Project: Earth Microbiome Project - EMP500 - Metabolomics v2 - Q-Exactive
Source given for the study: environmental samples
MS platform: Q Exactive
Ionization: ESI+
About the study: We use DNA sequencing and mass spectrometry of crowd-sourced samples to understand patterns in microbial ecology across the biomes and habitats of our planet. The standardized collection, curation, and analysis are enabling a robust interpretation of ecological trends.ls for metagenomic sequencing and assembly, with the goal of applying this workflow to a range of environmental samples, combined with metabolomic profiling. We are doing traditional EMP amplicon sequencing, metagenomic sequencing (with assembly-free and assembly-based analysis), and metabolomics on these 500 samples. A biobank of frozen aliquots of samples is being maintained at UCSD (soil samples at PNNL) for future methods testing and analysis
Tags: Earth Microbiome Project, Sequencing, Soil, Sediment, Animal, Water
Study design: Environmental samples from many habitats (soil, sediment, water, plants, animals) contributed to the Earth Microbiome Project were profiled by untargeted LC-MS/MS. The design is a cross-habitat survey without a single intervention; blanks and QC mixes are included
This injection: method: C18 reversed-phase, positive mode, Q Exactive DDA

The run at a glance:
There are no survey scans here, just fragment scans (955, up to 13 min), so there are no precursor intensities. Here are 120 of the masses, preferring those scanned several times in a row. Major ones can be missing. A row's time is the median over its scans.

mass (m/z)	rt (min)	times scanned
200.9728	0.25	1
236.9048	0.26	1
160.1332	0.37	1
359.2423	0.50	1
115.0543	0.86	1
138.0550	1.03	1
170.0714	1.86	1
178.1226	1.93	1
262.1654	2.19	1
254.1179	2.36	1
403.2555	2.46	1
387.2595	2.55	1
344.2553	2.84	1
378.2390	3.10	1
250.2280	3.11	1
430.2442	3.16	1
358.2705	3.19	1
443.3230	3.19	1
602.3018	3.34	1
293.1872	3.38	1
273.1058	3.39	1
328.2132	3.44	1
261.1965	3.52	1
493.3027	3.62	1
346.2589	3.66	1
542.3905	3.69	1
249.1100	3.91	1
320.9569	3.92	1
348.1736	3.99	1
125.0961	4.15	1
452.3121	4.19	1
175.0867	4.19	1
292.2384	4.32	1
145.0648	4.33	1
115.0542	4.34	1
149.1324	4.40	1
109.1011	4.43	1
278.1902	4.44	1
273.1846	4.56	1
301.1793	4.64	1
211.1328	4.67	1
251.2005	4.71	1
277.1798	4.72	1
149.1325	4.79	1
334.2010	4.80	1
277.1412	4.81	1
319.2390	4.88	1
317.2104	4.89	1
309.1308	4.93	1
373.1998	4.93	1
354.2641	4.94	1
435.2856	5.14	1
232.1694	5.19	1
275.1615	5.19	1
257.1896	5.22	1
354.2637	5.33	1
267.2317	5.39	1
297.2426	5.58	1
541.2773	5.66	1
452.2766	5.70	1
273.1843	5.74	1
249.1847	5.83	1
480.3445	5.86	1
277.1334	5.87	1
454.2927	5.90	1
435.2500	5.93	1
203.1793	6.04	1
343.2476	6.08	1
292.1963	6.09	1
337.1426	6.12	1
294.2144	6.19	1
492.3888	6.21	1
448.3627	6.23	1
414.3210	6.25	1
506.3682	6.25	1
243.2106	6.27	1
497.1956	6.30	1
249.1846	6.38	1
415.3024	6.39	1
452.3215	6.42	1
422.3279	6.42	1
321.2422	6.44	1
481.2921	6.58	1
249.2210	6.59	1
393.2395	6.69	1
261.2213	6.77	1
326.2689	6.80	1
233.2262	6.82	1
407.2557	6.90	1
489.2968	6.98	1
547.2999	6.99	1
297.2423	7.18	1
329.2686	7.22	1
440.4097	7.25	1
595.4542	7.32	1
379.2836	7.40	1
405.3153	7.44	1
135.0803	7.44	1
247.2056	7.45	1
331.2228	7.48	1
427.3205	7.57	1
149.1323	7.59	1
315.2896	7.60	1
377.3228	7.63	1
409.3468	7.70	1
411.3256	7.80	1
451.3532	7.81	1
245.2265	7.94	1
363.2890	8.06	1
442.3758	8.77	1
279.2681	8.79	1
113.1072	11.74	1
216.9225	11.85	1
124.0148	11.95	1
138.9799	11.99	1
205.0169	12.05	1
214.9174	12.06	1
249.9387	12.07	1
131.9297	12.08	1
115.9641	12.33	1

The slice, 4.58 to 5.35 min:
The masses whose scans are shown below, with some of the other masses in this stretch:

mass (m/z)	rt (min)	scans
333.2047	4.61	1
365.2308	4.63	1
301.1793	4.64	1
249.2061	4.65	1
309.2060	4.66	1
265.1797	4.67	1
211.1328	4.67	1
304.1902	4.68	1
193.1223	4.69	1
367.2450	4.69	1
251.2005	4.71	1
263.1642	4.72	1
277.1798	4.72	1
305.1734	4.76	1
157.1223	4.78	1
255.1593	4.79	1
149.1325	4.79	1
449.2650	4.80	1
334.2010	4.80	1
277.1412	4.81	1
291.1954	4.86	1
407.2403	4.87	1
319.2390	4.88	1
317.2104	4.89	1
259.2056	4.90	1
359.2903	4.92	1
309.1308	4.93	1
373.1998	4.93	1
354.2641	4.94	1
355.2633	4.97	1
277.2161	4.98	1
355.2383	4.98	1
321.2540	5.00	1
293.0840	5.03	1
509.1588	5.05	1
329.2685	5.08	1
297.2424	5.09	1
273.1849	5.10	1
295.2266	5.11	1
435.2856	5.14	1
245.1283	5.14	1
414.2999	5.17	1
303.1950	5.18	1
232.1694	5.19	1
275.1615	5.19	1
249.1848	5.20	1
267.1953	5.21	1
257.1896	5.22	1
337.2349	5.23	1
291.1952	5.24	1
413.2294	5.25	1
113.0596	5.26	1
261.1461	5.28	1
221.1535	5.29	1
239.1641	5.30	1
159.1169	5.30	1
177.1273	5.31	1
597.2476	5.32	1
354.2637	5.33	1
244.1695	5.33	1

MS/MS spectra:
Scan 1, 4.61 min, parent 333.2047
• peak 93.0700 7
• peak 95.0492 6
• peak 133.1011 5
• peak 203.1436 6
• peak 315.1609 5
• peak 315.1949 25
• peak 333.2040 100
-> Tentative composition C20H29O4+. A better scan would help confirm this.
Annotated peaks:
- 93.0700 C7H9+
- 95.0492 C6H7O+
- 133.1011 C10H13+
- 203.1436 C14H19O+ (C6H10O3 lost)
- 315.1949 C20H27O3+ (H2O lost)
- 333.2040 C20H29O4+ precursor

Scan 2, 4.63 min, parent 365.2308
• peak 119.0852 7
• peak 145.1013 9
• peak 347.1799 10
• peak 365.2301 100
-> Ion formula C21H33O5+; adduct and structure open. A better scan would help confirm this.
Annotated peaks:
- 119.0852 C9H11+
- 145.1013 C11H13+
- 365.2301 C21H33O5+ precursor

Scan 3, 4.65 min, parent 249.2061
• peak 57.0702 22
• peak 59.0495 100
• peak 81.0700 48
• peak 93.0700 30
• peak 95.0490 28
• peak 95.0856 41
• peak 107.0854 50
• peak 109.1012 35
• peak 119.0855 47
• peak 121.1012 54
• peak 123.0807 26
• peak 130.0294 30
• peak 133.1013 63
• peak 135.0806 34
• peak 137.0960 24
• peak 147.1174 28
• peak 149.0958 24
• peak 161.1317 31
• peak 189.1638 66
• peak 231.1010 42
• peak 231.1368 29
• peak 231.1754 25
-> Tentative composition C13H29O4+. A better scan would help confirm this.
Ranked candidates for C13H28O4 [M+H]+:
- 7,8,9-trimethyldecane-1,4,6,10-tetrol, CC(CO)C(C)C(C)C(O)CC(O)CCCO 0.21
- 4-(3-hydroxypentoxy)octane-3,6-diol, CCC(O)CCOC(CC(O)CC)C(O)CC 0.04
- 4,4-bis(2-hydroxypropyl)heptane-2,6-diol, CC(O)CC(CC(C)O)(CC(C)O)CC(C)O 0.03
- not listed 0.72
Annotated peaks:
- 57.0702 C4H9+ (C9H20O4 lost)
- 59.0495 C3H7O+ (C10H22O3 lost)
- 81.0700 C6H9+
- 93.0700 C7H9+
- 95.0490 C6H7O+
- 95.0856 C7H11+
- 107.0854 C8H11+
- 109.1012 C8H13+
- 119.0855 C9H11+
- 121.1012 C9H13+
- 123.0807 C8H11O+
- 133.1013 C10H13+
- 147.1174 C11H15+
- 161.1317 C12H17+

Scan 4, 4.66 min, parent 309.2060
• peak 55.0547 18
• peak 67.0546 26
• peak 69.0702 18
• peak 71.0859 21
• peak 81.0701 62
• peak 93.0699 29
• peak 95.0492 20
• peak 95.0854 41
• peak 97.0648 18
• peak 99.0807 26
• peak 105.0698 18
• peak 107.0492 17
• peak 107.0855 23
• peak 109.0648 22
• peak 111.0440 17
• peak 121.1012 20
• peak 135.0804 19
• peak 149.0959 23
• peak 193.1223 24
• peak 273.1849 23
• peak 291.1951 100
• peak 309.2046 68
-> A weak lead: FA 18:4;O2, C18H28O4, [M+H]+.
Annotated peaks:
- 55.0547 C4H7+
- 67.0546 C5H7+
- 69.0702 C5H9+
- 71.0859 C5H11+
- 81.0701 C6H9+
- 93.0699 C7H9+
- 95.0492 C6H7O+
- 95.0854 C7H11+
- 97.0648 C6H9O+
- 99.0807 C6H11O+
- 105.0698 C8H9+
- 107.0492 C7H7O+
- 107.0855 C8H11+
- 109.0648 C7H9O+
- 111.0440 C6H7O2+ (C12H22O2 lost)
- 121.1012 C9H13+ (C9H16O4 lost)
- 135.0804 C9H11O+ (C9H18O3 lost)
- 149.0959 C10H13O+ (C8H16O3 lost)
- 193.1223 C12H17O2+ (C6H12O2 lost)
- 273.1849 C18H25O2+ (2 H2O lost)
- 291.1951 C18H27O3+ (H2O lost)
- 309.2046 C18H29O4+ precursor

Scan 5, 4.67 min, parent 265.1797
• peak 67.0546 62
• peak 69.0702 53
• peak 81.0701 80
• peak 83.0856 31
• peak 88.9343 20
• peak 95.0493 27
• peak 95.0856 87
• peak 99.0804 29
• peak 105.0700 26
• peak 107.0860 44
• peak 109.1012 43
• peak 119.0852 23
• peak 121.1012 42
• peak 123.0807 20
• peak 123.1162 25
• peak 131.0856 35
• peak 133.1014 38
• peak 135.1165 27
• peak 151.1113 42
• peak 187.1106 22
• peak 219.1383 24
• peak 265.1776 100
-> Ion formula C16H25O3+; adduct and structure open. A better scan would help confirm this.
Annotated peaks:
- 67.0546 C5H7+ (C11H18O3 lost)
- 69.0702 C5H9+ (C11H16O3 lost)
- 81.0701 C6H9+ (C10H16O3 lost)
- 83.0856 C6H11+ (C10H14O3 lost)
- 95.0493 C6H7O+ (C10H18O2 lost)
- 95.0856 C7H11+ (C9H14O3 lost)
- 99.0804 C6H11O+ (C10H14O2 lost)
- 105.0700 C8H9+ (C8H16O3 lost)
- 107.0860 C8H11+ (C8H14O3 lost)
- 109.1012 C8H13+ (C8H12O3 lost)
- 119.0852 C9H11+ (C7H14O3 lost)
- 121.1012 C9H13+ (C7H12O3 lost)
- 123.0807 C8H11O+ (C8H14O2 lost)
- 123.1162 C9H15+ (C7H10O3 lost)
- 131.0856 C10H11+ (C6H14O3 lost)
- 133.1014 C10H13+ (C6H12O3 lost)
- 135.1165 C10H15+ (C6H10O3 lost)
- 151.1113 C10H15O+ (C6H10O2 lost)
- 219.1383 C14H19O2+ (C2H6O lost)
- 265.1776 C16H25O3+ precursor

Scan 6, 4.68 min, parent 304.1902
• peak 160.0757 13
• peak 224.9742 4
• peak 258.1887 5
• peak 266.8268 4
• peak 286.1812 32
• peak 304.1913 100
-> Ion formula C18H26NO3+; adduct and structure open.

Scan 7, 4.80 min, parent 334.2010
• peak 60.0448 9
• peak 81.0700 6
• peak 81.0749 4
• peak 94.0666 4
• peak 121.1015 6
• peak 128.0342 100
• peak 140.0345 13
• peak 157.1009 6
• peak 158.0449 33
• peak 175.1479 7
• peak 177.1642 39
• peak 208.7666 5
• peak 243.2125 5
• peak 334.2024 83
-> Tentative composition C19H28NO4+.
Annotated peaks:
- 60.0448 C2H6NO+
- 81.0700 C6H9+
- 121.1015 C9H13+
- 128.0342 C5H6NO3+
- 140.0345 C6H6NO3+ (C13H22O lost)
- 157.1009 C12H13+ (C7H15NO4 lost)
- 158.0449 C6H8NO4+ (C13H20 lost)
- 175.1479 C13H19+ (C6H9NO4 lost)
- 177.1642 C13H21+ (C6H7NO4 lost)
- 334.2024 C19H28NO4+ precursor

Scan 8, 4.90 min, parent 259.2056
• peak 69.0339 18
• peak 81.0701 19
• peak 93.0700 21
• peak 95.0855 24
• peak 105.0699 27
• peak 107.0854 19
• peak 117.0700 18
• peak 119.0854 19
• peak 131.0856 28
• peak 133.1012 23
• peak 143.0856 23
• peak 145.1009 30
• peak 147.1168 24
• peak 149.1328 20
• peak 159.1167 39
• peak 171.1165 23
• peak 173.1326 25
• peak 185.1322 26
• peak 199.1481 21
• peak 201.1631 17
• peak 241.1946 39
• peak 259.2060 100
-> Ion formula C18H27O+; adduct and structure open. Likely class: Fatty Acyls.
Annotated peaks:
- 69.0339 C4H5O+ (C14H22 lost)
- 81.0701 C6H9+ (C12H18O lost)
- 93.0700 C7H9+ (C11H18O lost)
- 95.0855 C7H11+ (C11H16O lost)
- 105.0699 C8H9+ (C10H18O lost)
- 107.0854 C8H11+ (C10H16O lost)
- 117.0700 C9H9+ (C9H18O lost)
- 119.0854 C9H11+ (C9H16O lost)
- 131.0856 C10H11+ (C8H16O lost)
- 133.1012 C10H13+ (C8H14O lost)
- 143.0856 C11H11+ (C7H16O lost)
- 145.1009 C11H13+ (C7H14O lost)
- 147.1168 C11H15+ (C7H12O lost)
- 149.1328 C11H17+ (C7H10O lost)
- 159.1167 C12H15+ (C6H12O lost)
- 171.1165 C13H15+ (C5H12O lost)
- 173.1326 C13H17+ (C5H10O lost)
- 185.1322 C14H17+ (C4H10O lost)
- 199.1481 C15H19+ (C3H8O lost)
- 201.1631 C15H21+ (C3H6O lost)
- 241.1946 C18H25+ (H2O lost)
- 259.2060 C18H27O+ precursor

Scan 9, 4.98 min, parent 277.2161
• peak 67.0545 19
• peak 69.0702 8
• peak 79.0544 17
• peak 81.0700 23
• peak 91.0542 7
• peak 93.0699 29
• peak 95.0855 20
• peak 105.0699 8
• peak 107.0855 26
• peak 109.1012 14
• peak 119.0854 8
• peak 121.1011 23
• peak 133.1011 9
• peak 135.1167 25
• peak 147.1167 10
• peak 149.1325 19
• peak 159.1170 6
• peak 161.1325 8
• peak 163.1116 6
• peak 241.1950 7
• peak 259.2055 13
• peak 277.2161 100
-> Ion formula C18H29O2+; adduct and structure open.
Annotated peaks:
- 67.0545 C5H7+
- 69.0702 C5H9+
- 79.0544 C6H7+ (C12H22O2 lost)
- 81.0700 C6H9+ (C12H20O2 lost)
- 91.0542 C7H7+ (C11H22O2 lost)
- 93.0699 C7H9+ (C11H20O2 lost)
- 95.0855 C7H11+ (C11H18O2 lost)
- 105.0699 C8H9+ (C10H20O2 lost)
- 107.0855 C8H11+ (C10H18O2 lost)
- 109.1012 C8H13+ (C10H16O2 lost)
- 119.0854 C9H11+ (C9H18O2 lost)
- 121.1011 C9H13+ (C9H16O2 lost)
- 133.1011 C10H13+ (C8H16O2 lost)
- 135.1167 C10H15+ (C8H14O2 lost)
- 147.1167 C11H15+ (C7H14O2 lost)
- 149.1325 C11H17+ (C7H12O2 lost)
- 159.1170 C12H15+ (C6H14O2 lost)
- 161.1325 C12H17+ (C6H12O2 lost)
- 163.1116 C11H15O+ (C7H14O lost)
- 241.1950 C18H25+ (2 H2O lost)
- 259.2055 C18H27O+ (H2O lost)
- 277.2161 C18H29O2+ precursor

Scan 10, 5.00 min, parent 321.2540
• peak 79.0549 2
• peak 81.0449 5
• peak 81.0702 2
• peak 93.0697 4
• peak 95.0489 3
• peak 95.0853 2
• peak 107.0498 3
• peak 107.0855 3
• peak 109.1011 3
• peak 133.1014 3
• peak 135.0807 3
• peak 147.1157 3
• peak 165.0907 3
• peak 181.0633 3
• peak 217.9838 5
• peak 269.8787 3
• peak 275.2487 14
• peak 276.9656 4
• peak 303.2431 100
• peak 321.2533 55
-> Ion formula C19H33N2O2+; adduct and structure open.
Annotated peaks:
- 81.0449 C4H5N2+
- 93.0697 C7H9+
- 275.2487 C18H31N2+ (CH2O2 lost)
- 303.2431 C19H31N2O+ (H2O lost)
- 321.2533 C19H33N2O2+ precursor

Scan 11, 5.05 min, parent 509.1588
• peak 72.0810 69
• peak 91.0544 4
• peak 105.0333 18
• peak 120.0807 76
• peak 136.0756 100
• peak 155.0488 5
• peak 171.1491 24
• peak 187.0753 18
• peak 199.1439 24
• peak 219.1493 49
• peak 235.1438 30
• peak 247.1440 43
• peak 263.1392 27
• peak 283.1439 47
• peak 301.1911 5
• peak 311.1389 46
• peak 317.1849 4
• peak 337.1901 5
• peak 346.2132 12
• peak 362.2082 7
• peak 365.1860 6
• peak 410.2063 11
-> Candidate ion formulas, none certain: C23H29N2O9S+ 0.38. Small ions: 171.1491 C9H19N2O+, 136.0756 C8H10NO+, 120.0807 C8H10N+, 72.0810 C4H10N+. Possible markers: 136.0756 (tyrosine immonium), 120.0807 (phenylalanine immonium).

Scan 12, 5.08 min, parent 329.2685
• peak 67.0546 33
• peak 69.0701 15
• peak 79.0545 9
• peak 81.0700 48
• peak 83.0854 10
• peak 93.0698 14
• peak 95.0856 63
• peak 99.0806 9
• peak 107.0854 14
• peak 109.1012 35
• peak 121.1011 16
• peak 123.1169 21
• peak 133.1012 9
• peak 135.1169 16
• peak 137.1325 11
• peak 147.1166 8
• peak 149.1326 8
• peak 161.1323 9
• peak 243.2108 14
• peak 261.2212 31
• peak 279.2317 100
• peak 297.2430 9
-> Level 3: related to the [M+H]+ ion of 8-hydroxy-8-(3-octyloxiran-2-yl)octanoic acid, CCCCCCCCC1OC1C(O)CCCCCCC(=O)O, with +CH2 (+14.0157 Da). That gives C19H36O4 ([M+H]+). The link is tentative.
Annotated peaks:
- 79.0545 C6H7+
- 81.0700 C6H9+
- 83.0854 C6H11+
- 93.0698 C7H9+
- 95.0856 C7H11+
- 99.0806 C6H11O+
- 107.0854 C8H11+
- 109.1012 C8H13+
- 121.1011 C9H13+
- 123.1169 C9H15+
- 133.1012 C10H13+
- 135.1169 C10H15+
- 137.1325 C10H17+ (C9H20O4 lost)
- 147.1166 C11H15+
- 149.1326 C11H17+
- 161.1323 C12H17+
- 243.2108 C18H27+
- 261.2212 C18H29O+
- 279.2317 C18H31O2+

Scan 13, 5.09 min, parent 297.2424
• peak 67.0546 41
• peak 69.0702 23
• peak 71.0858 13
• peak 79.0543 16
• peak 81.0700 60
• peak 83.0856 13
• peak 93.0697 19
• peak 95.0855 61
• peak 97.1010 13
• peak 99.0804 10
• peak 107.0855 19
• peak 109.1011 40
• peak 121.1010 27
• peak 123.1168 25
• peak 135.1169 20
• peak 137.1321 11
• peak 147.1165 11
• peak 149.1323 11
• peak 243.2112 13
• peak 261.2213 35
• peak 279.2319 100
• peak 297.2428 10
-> Ion formula C18H33O3+; adduct and structure open.
Annotated peaks:
- 67.0546 C5H7+
- 69.0702 C5H9+
- 71.0858 C5H11+
- 79.0543 C6H7+
- 81.0700 C6H9+
- 83.0856 C6H11+
- 93.0697 C7H9+
- 95.0855 C7H11+
- 97.1010 C7H13+
- 99.0804 C6H11O+ (C12H22O2 lost)
- 107.0855 C8H11+ (C10H22O3 lost)
- 109.1011 C8H13+ (C10H20O3 lost)
- 121.1010 C9H13+ (C9H20O3 lost)
- 123.1168 C9H15+ (C9H18O3 lost)
- 135.1169 C10H15+ (C8H18O3 lost)
- 137.1321 C10H17+ (C8H16O3 lost)
- 147.1165 C11H15+
- 149.1323 C11H17+ (C7H16O3 lost)
- 243.2112 C18H27+ (3 H2O lost)
- 261.2213 C18H29O+ (2 H2O lost)
- 279.2319 C18H31O2+ (H2O lost)
- 297.2428 C18H33O3+ precursor

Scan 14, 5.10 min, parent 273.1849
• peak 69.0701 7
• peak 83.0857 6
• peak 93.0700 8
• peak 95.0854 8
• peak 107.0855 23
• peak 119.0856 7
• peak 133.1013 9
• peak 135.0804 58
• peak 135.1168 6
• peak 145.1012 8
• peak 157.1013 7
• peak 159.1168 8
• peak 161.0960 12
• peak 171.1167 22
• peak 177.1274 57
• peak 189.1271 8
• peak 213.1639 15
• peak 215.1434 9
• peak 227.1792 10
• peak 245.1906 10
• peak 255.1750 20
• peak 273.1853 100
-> Ion formula C18H25O2+; adduct and structure open.
Annotated peaks:
- 69.0701 C5H9+
- 83.0857 C6H11+ (C12H14O2 lost)
- 93.0700 C7H9+ (C11H16O2 lost)
- 95.0854 C7H11+ (C11H14O2 lost)
- 107.0855 C8H11+ (C10H14O2 lost)
- 119.0856 C9H11+ (C9H14O2 lost)
- 133.1013 C10H13+ (C8H12O2 lost)
- 135.0804 C9H11O+ (C9H14O lost)
- 135.1168 C10H15+ (C8H10O2 lost)
- 145.1012 C11H13+ (C7H12O2 lost)
- 157.1013 C12H13+ (C6H12O2 lost)
- 159.1168 C12H15+ (C6H10O2 lost)
- 161.0960 C11H13O+ (C7H12O lost)
- 171.1167 C13H15+ (C5H10O2 lost)
- 177.1274 C12H17O+ (C6H8O lost)
- 189.1271 C13H17O+ (C5H8O lost)
- 213.1639 C16H21+ (C2H4O2 lost)
- 215.1434 C15H19O+ (C3H6O lost)
- 227.1792 C17H23+ (CH2O2 lost)
- 245.1906 C17H25O+ (CO lost)
- 255.1750 C18H23O+ (H2O lost)
- 273.1853 C18H25O2+ precursor

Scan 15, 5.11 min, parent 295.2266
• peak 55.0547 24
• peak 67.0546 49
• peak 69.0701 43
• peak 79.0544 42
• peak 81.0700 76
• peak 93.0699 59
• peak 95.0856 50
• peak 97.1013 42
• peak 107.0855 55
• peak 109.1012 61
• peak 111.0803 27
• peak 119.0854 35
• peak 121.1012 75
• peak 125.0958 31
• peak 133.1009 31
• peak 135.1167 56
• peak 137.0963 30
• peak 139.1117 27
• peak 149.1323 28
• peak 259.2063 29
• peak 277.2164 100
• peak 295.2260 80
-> Ion formula C18H31O3+; adduct and structure open.
Annotated peaks:
- 55.0547 C4H7+
- 67.0546 C5H7+
- 69.0701 C5H9+
- 79.0544 C6H7+
- 81.0700 C6H9+
- 93.0699 C7H9+
- 95.0856 C7H11+
- 97.1013 C7H13+ (C11H18O3 lost)
- 107.0855 C8H11+ (C10H20O3 lost)
- 109.1012 C8H13+ (C10H18O3 lost)
- 111.0803 C7H11O+ (C11H20O2 lost)
- 119.0854 C9H11+ (C9H20O3 lost)
- 121.1012 C9H13+ (C9H18O3 lost)
- 125.0958 C8H13O+ (C10H18O2 lost)
- 133.1009 C10H13+ (C8H18O3 lost)
- 135.1167 C10H15+ (C8H16O3 lost)
- 137.0963 C9H13O+ (C9H18O2 lost)
- 139.1117 C9H15O+ (C9H16O2 lost)
- 149.1323 C11H17+ (C7H14O3 lost)
- 259.2063 C18H27O+ (2 H2O lost)
- 277.2164 C18H29O2+ (H2O lost)
- 295.2260 C18H31O3+ precursor

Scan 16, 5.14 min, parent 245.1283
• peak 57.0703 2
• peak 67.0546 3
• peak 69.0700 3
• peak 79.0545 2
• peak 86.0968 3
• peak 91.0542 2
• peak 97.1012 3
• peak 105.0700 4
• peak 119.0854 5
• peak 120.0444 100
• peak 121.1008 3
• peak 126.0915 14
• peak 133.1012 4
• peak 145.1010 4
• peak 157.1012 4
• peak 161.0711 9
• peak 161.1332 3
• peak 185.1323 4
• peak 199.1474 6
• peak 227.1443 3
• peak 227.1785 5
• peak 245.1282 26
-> Ion formula C14H17N2O2+; adduct and structure open.
Annotated peaks:
- 119.0854 C9H11+ (C5H6N2O2 lost)
- 120.0444 C7H6NO+ (C7H11NO lost)
- 126.0915 C7H12NO+ (C7H5NO lost)
- 133.1012 C10H13+ (C4H4N2O2 lost)
- 161.0711 C9H9N2O+ (C5H8O lost)
- 245.1282 C14H17N2O2+ precursor

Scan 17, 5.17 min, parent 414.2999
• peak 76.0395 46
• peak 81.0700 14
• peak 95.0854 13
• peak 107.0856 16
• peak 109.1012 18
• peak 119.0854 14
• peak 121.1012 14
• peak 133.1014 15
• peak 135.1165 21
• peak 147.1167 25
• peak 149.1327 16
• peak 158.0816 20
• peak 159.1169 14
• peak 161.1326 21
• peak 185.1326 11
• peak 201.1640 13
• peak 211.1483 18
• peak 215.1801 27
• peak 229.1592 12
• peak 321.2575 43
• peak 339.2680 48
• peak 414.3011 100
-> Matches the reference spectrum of Glycoursodeoxycholic acid. Formula C26H43NO5, ion [M+H-2H2O]+, structure CC(CCC(=O)NCC(=O)O)C1CCC2C3C(O)CC4CC(O)CCC4(C)C3CCC12C. The isomer glycodeoxycholic acid (CC(CCC(=O)NCC(=O)O)C1CCC2C3CCC4CC(O)CCC4(C)C3CC(O)C12C) fits about as well. Belongs to Lipids and lipid-like molecules / Steroids and steroid derivatives.
Annotated peaks:
- 76.0395 C2H6NO2+
- 81.0700 C6H9+
- 95.0854 C7H11+
- 107.0856 C8H11+
- 109.1012 C8H13+
- 119.0854 C9H11+
- 121.1012 C9H13+
- 133.1014 C10H13+
- 135.1165 C10H15+
- 147.1167 C11H15+
- 149.1327 C11H17+
- 158.0816 C7H12NO3+
- 159.1169 C12H15+
- 161.1326 C12H17+
- 185.1326 C14H17+
- 201.1640 C15H21+
- 211.1483 C16H19+
- 215.1801 C16H23+ (C10H17NO3 lost)
- 229.1592 C16H21O+ (C10H19NO2 lost)
- 321.2575 C24H33+ (C2H7NO3 lost)
- 339.2680 C24H35O+ (C2H5NO2 lost)
- 414.3011 C26H40NO3+ precursor

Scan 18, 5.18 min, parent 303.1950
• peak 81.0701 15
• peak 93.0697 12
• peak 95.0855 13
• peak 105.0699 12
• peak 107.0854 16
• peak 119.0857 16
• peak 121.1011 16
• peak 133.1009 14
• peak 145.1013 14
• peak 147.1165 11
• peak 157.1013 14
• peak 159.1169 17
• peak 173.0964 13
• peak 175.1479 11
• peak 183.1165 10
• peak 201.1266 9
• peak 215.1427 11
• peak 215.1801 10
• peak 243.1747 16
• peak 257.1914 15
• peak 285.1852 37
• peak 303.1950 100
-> Ion formula C19H27O3+; adduct and structure open.
Annotated peaks:
- 81.0701 C6H9+
- 93.0697 C7H9+
- 95.0855 C7H11+
- 105.0699 C8H9+ (C11H18O3 lost)
- 107.0854 C8H11+ (C11H16O3 lost)
- 119.0857 C9H11+ (C10H16O3 lost)
- 121.1011 C9H13+ (C10H14O3 lost)
- 133.1009 C10H13+ (C9H14O3 lost)
- 145.1013 C11H13+ (C8H14O3 lost)
- 147.1165 C11H15+ (C8H12O3 lost)
- 157.1013 C12H13+ (C7H14O3 lost)
- 159.1169 C12H15+ (C7H12O3 lost)
- 173.0964 C12H13O+ (C7H14O2 lost)
- 175.1479 C13H19+ (C6H8O3 lost)
- 183.1165 C14H15+ (C5H12O3 lost)
- 201.1266 C14H17O+ (C5H10O2 lost)
- 215.1427 C15H19O+ (C4H8O2 lost)
- 215.1801 C16H23+ (C3H4O3 lost)
- 243.1747 C17H23O+ (C2H4O2 lost)
- 285.1852 C19H25O2+ (H2O lost)
- 303.1950 C19H27O3+ precursor

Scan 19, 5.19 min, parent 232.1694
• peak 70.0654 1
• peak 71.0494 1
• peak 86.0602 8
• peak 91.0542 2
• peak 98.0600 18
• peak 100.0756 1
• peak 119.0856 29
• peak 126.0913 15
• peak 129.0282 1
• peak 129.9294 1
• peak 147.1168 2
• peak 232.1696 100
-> C15H22NO+; most likely C15H21NO as [M+H]+. No structure assigned. Likely class: Benzene and substituted derivatives.
Annotated peaks:
- 86.0602 C4H8NO+ (C11H14 lost)
- 91.0542 C7H7+ (C8H15NO lost)
- 98.0600 C5H8NO+ (C10H14 lost)
- 100.0756 C5H10NO+ (C10H12 lost)
- 119.0856 C9H11+ (C6H11NO lost)
- 126.0913 C7H12NO+ (C8H10 lost)
- 147.1168 C11H15+ (C4H7NO lost)
- 232.1696 C15H22NO+ precursor

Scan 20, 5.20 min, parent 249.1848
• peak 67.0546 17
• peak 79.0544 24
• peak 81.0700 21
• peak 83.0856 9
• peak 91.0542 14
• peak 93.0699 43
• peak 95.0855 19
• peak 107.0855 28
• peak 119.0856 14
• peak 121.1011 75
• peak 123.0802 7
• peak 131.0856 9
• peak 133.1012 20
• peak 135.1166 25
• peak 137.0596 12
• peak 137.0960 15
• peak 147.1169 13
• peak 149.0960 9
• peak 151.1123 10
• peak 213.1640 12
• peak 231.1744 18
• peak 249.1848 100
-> Ion formula C16H25O2+; adduct and structure open.
Annotated peaks:
- 67.0546 C5H7+ (C11H18O2 lost)
- 79.0544 C6H7+ (C10H18O2 lost)
- 81.0700 C6H9+ (C10H16O2 lost)
- 83.0856 C6H11+ (C10H14O2 lost)
- 91.0542 C7H7+ (C9H18O2 lost)
- 93.0699 C7H9+ (C9H16O2 lost)
- 95.0855 C7H11+ (C9H14O2 lost)
- 107.0855 C8H11+ (C8H14O2 lost)
- 119.0856 C9H11+ (C7H14O2 lost)
- 121.1011 C9H13+ (C7H12O2 lost)
- 123.0802 C8H11O+ (C8H14O lost)
- 131.0856 C10H11+ (C6H14O2 lost)
- 133.1012 C10H13+ (C6H12O2 lost)
- 135.1166 C10H15+ (C6H10O2 lost)
- 137.0596 C8H9O2+ (C8H16 lost)
- 137.0960 C9H13O+ (C7H12O lost)
- 147.1169 C11H15+ (C5H10O2 lost)
- 149.0960 C10H13O+ (C6H12O lost)
- 151.1123 C10H15O+ (C6H10O lost)
- 213.1640 C16H21+ (2 H2O lost)
- 231.1744 C16H23O+ (H2O lost)
- 249.1848 C16H25O2+ precursor

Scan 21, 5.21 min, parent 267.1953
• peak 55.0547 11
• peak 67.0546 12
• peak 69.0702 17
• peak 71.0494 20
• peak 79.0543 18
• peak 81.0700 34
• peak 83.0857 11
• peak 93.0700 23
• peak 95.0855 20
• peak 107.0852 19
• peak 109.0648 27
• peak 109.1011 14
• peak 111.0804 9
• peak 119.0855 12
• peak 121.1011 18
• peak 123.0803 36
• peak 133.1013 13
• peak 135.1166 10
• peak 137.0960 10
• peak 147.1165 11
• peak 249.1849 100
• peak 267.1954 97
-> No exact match. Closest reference: FA 18:2;O3 ([M+H-2H2O]+ 293.2111), shifted by -26.0157 (-C2H2). Ion formula C16H27O3+. The formula is firmer than the structure.
Annotated peaks:
- 55.0547 C4H7+
- 67.0546 C5H7+
- 69.0702 C5H9+ (C11H18O3 lost)
- 71.0494 C4H7O+ (C12H20O2 lost)
- 79.0543 C6H7+ (C10H20O3 lost)
- 81.0700 C6H9+ (C10H18O3 lost)
- 83.0857 C6H11+ (C10H16O3 lost)
- 93.0700 C7H9+ (C9H18O3 lost)
- 95.0855 C7H11+ (C9H16O3 lost)
- 107.0852 C8H11+ (C8H16O3 lost)
- 109.0648 C7H9O+ (C9H18O2 lost)
- 109.1011 C8H13+ (C8H14O3 lost)
- 111.0804 C7H11O+ (C9H16O2 lost)
- 119.0855 C9H11+ (C7H16O3 lost)
- 121.1011 C9H13+ (C7H14O3 lost)
- 123.0803 C8H11O+ (C8H16O2 lost)
- 133.1013 C10H13+ (C6H14O3 lost)
- 135.1166 C10H15+ (C6H12O3 lost)
- 137.0960 C9H13O+ (C7H14O2 lost)
- 147.1165 C11H15+ (C5H12O3 lost)
- 249.1849 C16H25O2+ (H2O lost)
- 267.1954 C16H27O3+ precursor

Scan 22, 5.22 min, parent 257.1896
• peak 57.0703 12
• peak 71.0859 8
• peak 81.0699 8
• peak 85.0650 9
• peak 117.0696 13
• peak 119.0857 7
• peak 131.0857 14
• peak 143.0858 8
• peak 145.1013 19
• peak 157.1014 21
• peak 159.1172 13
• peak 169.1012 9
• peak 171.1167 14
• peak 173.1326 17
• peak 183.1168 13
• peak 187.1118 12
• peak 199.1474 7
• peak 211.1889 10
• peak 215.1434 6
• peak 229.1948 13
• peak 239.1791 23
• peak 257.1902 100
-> Ion formula C18H25O+; adduct and structure open. Likely class: Prenol lipids.
Annotated peaks:
- 57.0703 C4H9+
- 71.0859 C5H11+ (C13H14O lost)
- 81.0699 C6H9+ (C12H16O lost)
- 85.0650 C5H9O+ (C13H16 lost)
- 117.0696 C9H9+ (C9H16O lost)
- 119.0857 C9H11+ (C9H14O lost)
- 131.0857 C10H11+ (C8H14O lost)
- 143.0858 C11H11+ (C7H14O lost)
- 145.1013 C11H13+ (C7H12O lost)
- 157.1014 C12H13+ (C6H12O lost)
- 159.1172 C12H15+ (C6H10O lost)
- 169.1012 C13H13+ (C5H12O lost)
- 171.1167 C13H15+ (C5H10O lost)
- 173.1326 C13H17+ (C5H8O lost)
- 183.1168 C14H15+ (C4H10O lost)
- 187.1118 C13H15O+ (C5H10 lost)
- 199.1474 C15H19+ (C3H6O lost)
- 215.1434 C15H19O+ (C3H6 lost)
- 229.1948 C17H25+ (CO lost)
- 239.1791 C18H23+ (H2O lost)
- 257.1902 C18H25O+ precursor

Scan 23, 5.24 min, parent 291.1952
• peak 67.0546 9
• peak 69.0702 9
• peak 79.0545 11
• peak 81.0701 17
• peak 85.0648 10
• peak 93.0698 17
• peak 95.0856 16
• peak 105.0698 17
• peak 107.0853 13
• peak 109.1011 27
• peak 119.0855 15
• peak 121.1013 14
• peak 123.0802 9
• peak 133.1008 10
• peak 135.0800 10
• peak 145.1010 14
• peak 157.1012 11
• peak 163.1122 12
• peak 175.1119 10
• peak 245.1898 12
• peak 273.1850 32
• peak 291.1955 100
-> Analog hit: FA 18:4 | [M+H]+ | delta +13.9793 | +O -H2. Likely C18H26O3, observed as [M+H]+. Treat the relationship as a lead only.
Annotated peaks:
- 67.0546 C5H7+
- 69.0702 C5H9+
- 79.0545 C6H7+
- 81.0701 C6H9+
- 85.0648 C5H9O+
- 93.0698 C7H9+ (C11H18O3 lost)
- 95.0856 C7H11+ (C11H16O3 lost)
- 105.0698 C8H9+ (C10H18O3 lost)
- 107.0853 C8H11+ (C10H16O3 lost)
- 109.1011 C8H13+ (C10H14O3 lost)
- 119.0855 C9H11+ (C9H16O3 lost)
- 121.1013 C9H13+ (C9H14O3 lost)
- 123.0802 C8H11O+ (C10H16O2 lost)
- 133.1008 C10H13+ (C8H14O3 lost)
- 135.0800 C9H11O+ (C9H16O2 lost)
- 145.1010 C11H13+ (C7H14O3 lost)
- 163.1122 C11H15O+ (C7H12O2 lost)
- 175.1119 C12H15O+ (C6H12O2 lost)
- 273.1850 C18H25O2+ (H2O lost)
- 291.1955 C18H27O3+ precursor

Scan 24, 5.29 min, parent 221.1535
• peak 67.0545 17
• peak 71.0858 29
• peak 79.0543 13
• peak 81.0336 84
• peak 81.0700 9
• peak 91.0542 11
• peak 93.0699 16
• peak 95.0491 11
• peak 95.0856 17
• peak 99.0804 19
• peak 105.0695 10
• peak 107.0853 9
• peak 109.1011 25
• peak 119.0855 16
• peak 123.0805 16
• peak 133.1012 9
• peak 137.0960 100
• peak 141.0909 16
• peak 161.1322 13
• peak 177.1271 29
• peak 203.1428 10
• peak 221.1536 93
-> Ion formula C14H21O2+; adduct and structure open.
Annotated peaks:
- 67.0545 C5H7+ (C9H14O2 lost)
- 71.0858 C5H11+ (C9H10O2 lost)
- 79.0543 C6H7+ (C8H14O2 lost)
- 81.0336 C5H5O+ (C9H16O lost)
- 81.0700 C6H9+ (C8H12O2 lost)
- 91.0542 C7H7+ (C7H14O2 lost)
- 93.0699 C7H9+ (C7H12O2 lost)
- 95.0491 C6H7O+ (C8H14O lost)
- 95.0856 C7H11+ (C7H10O2 lost)
- 99.0804 C6H11O+ (C8H10O lost)
- 105.0695 C8H9+ (C6H12O2 lost)
- 107.0853 C8H11+ (C6H10O2 lost)
- 109.1011 C8H13+ (C6H8O2 lost)
- 119.0855 C9H11+ (C5H10O2 lost)
- 123.0805 C8H11O+ (C6H10O lost)
- 133.1012 C10H13+ (C4H8O2 lost)
- 137.0960 C9H13O+ (C5H8O lost)
- 141.0909 C8H13O2+ (C6H8 lost)
- 161.1322 C12H17+ (C2H4O2 lost)
- 177.1271 C12H17O+ (C2H4O lost)
- 203.1428 C14H19O+ (H2O lost)
- 221.1536 C14H21O2+ precursor

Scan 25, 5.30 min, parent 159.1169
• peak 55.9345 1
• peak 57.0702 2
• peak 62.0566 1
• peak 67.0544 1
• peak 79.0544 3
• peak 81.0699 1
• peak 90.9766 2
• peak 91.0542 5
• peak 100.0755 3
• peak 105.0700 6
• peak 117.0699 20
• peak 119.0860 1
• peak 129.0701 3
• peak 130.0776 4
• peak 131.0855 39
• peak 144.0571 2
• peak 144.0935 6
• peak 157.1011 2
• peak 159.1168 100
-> Ion formula C12H15+; adduct and structure open.
Annotated peaks:
- 57.0702 C4H9+ (C8H6 lost)
- 79.0544 C6H7+ (C6H8 lost)
- 91.0542 C7H7+ (C5H8 lost)
- 105.0700 C8H9+ (C4H6 lost)
- 117.0699 C9H9+ (C3H6 lost)
- 129.0701 C10H9+ (C2H6 lost)
- 131.0855 C10H11+ (C2H4 lost)
- 144.0935 C11H12+•
- 159.1168 C12H15+ precursor

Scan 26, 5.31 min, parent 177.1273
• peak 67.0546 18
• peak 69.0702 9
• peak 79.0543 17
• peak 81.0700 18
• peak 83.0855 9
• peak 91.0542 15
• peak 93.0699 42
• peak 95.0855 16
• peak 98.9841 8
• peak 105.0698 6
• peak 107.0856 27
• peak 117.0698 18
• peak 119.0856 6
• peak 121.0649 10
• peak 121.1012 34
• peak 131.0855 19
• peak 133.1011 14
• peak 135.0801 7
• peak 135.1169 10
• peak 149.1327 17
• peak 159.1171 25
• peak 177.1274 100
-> Ion formula C12H17O+; adduct and structure open.
Annotated peaks:
- 67.0546 C5H7+ (C7H10O lost)
- 69.0702 C5H9+ (C7H8O lost)
- 79.0543 C6H7+ (C6H10O lost)
- 81.0700 C6H9+ (C6H8O lost)
- 83.0855 C6H11+ (C6H6O lost)
- 91.0542 C7H7+ (C5H10O lost)
- 93.0699 C7H9+ (C5H8O lost)
- 95.0855 C7H11+ (C5H6O lost)
- 105.0698 C8H9+ (C4H8O lost)
- 107.0856 C8H11+ (C4H6O lost)
- 117.0698 C9H9+ (C3H8O lost)
- 119.0856 C9H11+ (C3H6O lost)
- 121.0649 C8H9O+ (C4H8 lost)
- 121.1012 C9H13+ (C3H4O lost)
- 131.0855 C10H11+ (C2H6O lost)
- 133.1011 C10H13+ (C2H4O lost)
- 135.0801 C9H11O+ (C3H6 lost)
- 135.1169 C10H15+ (C2H2O lost)
- 149.1327 C11H17+ (CO lost)
- 159.1171 C12H15+ (H2O lost)
- 177.1274 C12H17O+ precursor

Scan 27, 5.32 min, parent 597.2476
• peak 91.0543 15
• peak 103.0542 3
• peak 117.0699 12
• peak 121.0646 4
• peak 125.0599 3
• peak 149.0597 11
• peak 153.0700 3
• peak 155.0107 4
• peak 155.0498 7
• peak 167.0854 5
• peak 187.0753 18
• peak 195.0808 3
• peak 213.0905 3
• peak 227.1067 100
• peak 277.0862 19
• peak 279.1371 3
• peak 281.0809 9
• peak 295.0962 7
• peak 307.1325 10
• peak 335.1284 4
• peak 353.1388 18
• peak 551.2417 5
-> Tentative composition C36H37O8+.
Annotated peaks:
- 91.0543 C7H7+
- 117.0699 C9H9+
- 149.0597 C9H9O2+
- 155.0498 C11H7O+
- 167.0854 C13H11+
- 187.0753 C12H11O2+
- 227.1067 C15H15O2+
- 277.0862 C18H13O3+
- 281.0809 C17H13O4+
- 295.0962 C18H15O4+
- 307.1325 C20H19O3+
- 353.1388 C21H21O5+
- 551.2417 C35H35O6+ (CH2O2 lost)

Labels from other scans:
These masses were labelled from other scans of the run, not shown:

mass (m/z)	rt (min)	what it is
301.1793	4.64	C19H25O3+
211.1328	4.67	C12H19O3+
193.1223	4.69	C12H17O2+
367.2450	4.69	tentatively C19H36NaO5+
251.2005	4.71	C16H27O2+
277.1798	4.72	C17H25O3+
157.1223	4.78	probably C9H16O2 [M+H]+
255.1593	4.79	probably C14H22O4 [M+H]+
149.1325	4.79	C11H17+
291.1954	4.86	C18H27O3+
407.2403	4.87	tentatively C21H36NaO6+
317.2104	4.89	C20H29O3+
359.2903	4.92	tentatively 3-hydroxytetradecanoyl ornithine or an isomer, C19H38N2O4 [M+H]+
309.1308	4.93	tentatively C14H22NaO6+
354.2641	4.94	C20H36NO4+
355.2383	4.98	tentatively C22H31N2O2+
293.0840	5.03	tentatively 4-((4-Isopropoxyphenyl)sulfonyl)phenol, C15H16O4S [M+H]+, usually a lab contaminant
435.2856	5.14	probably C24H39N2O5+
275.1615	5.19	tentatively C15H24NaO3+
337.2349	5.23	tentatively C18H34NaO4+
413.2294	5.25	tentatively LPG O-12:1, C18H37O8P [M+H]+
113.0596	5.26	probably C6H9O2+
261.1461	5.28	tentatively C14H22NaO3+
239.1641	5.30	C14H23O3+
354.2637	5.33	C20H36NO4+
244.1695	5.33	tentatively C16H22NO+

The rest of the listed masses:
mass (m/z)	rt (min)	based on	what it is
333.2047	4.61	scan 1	tentatively C20H29O4+
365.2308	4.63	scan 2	probably C21H33O5+
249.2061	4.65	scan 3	tentatively C13H29O4+
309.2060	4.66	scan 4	tentatively FA 18:4;O2, C18H28O4 [M+H]+
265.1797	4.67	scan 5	probably C16H25O3+
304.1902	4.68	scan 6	probably C18H26NO3+
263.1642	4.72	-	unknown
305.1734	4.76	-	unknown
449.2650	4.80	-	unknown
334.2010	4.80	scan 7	tentatively C19H28NO4+
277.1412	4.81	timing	probably [M+Na]+ of the molecule that gives 255.1593 (C14H22O4)
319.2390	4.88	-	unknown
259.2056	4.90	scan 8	C18H27O+
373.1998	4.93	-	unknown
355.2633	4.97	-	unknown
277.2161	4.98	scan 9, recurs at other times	C18H29O2+ (perhaps background, or a peak's tail)
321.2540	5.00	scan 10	C19H33N2O2+
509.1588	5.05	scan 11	unknown
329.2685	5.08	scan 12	probably C19H36O4 [M+H]+
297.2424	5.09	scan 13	C18H33O3+
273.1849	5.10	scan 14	C18H25O2+
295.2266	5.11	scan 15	C18H31O3+
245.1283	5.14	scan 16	C14H17N2O2+
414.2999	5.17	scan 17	putatively Glycoursodeoxycholic acid or an isomer, C26H43NO5 [M+H-2H2O]+
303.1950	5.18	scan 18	C19H27O3+
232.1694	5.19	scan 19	probably C15H21NO [M+H]+
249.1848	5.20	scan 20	C16H25O2+
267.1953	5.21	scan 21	C16H27O3+
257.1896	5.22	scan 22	C18H25O+
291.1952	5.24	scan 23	probably C18H26O3 [M+H]+
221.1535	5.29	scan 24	C14H21O2+
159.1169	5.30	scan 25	C12H15+
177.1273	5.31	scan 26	C12H17O+
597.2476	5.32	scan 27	tentatively C36H37O8+

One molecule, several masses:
- At 4.79 min, 2 masses probably come from one molecule, C14H22O4: 255.1593 [M+H]+ and 277.1412 [M+Na]+.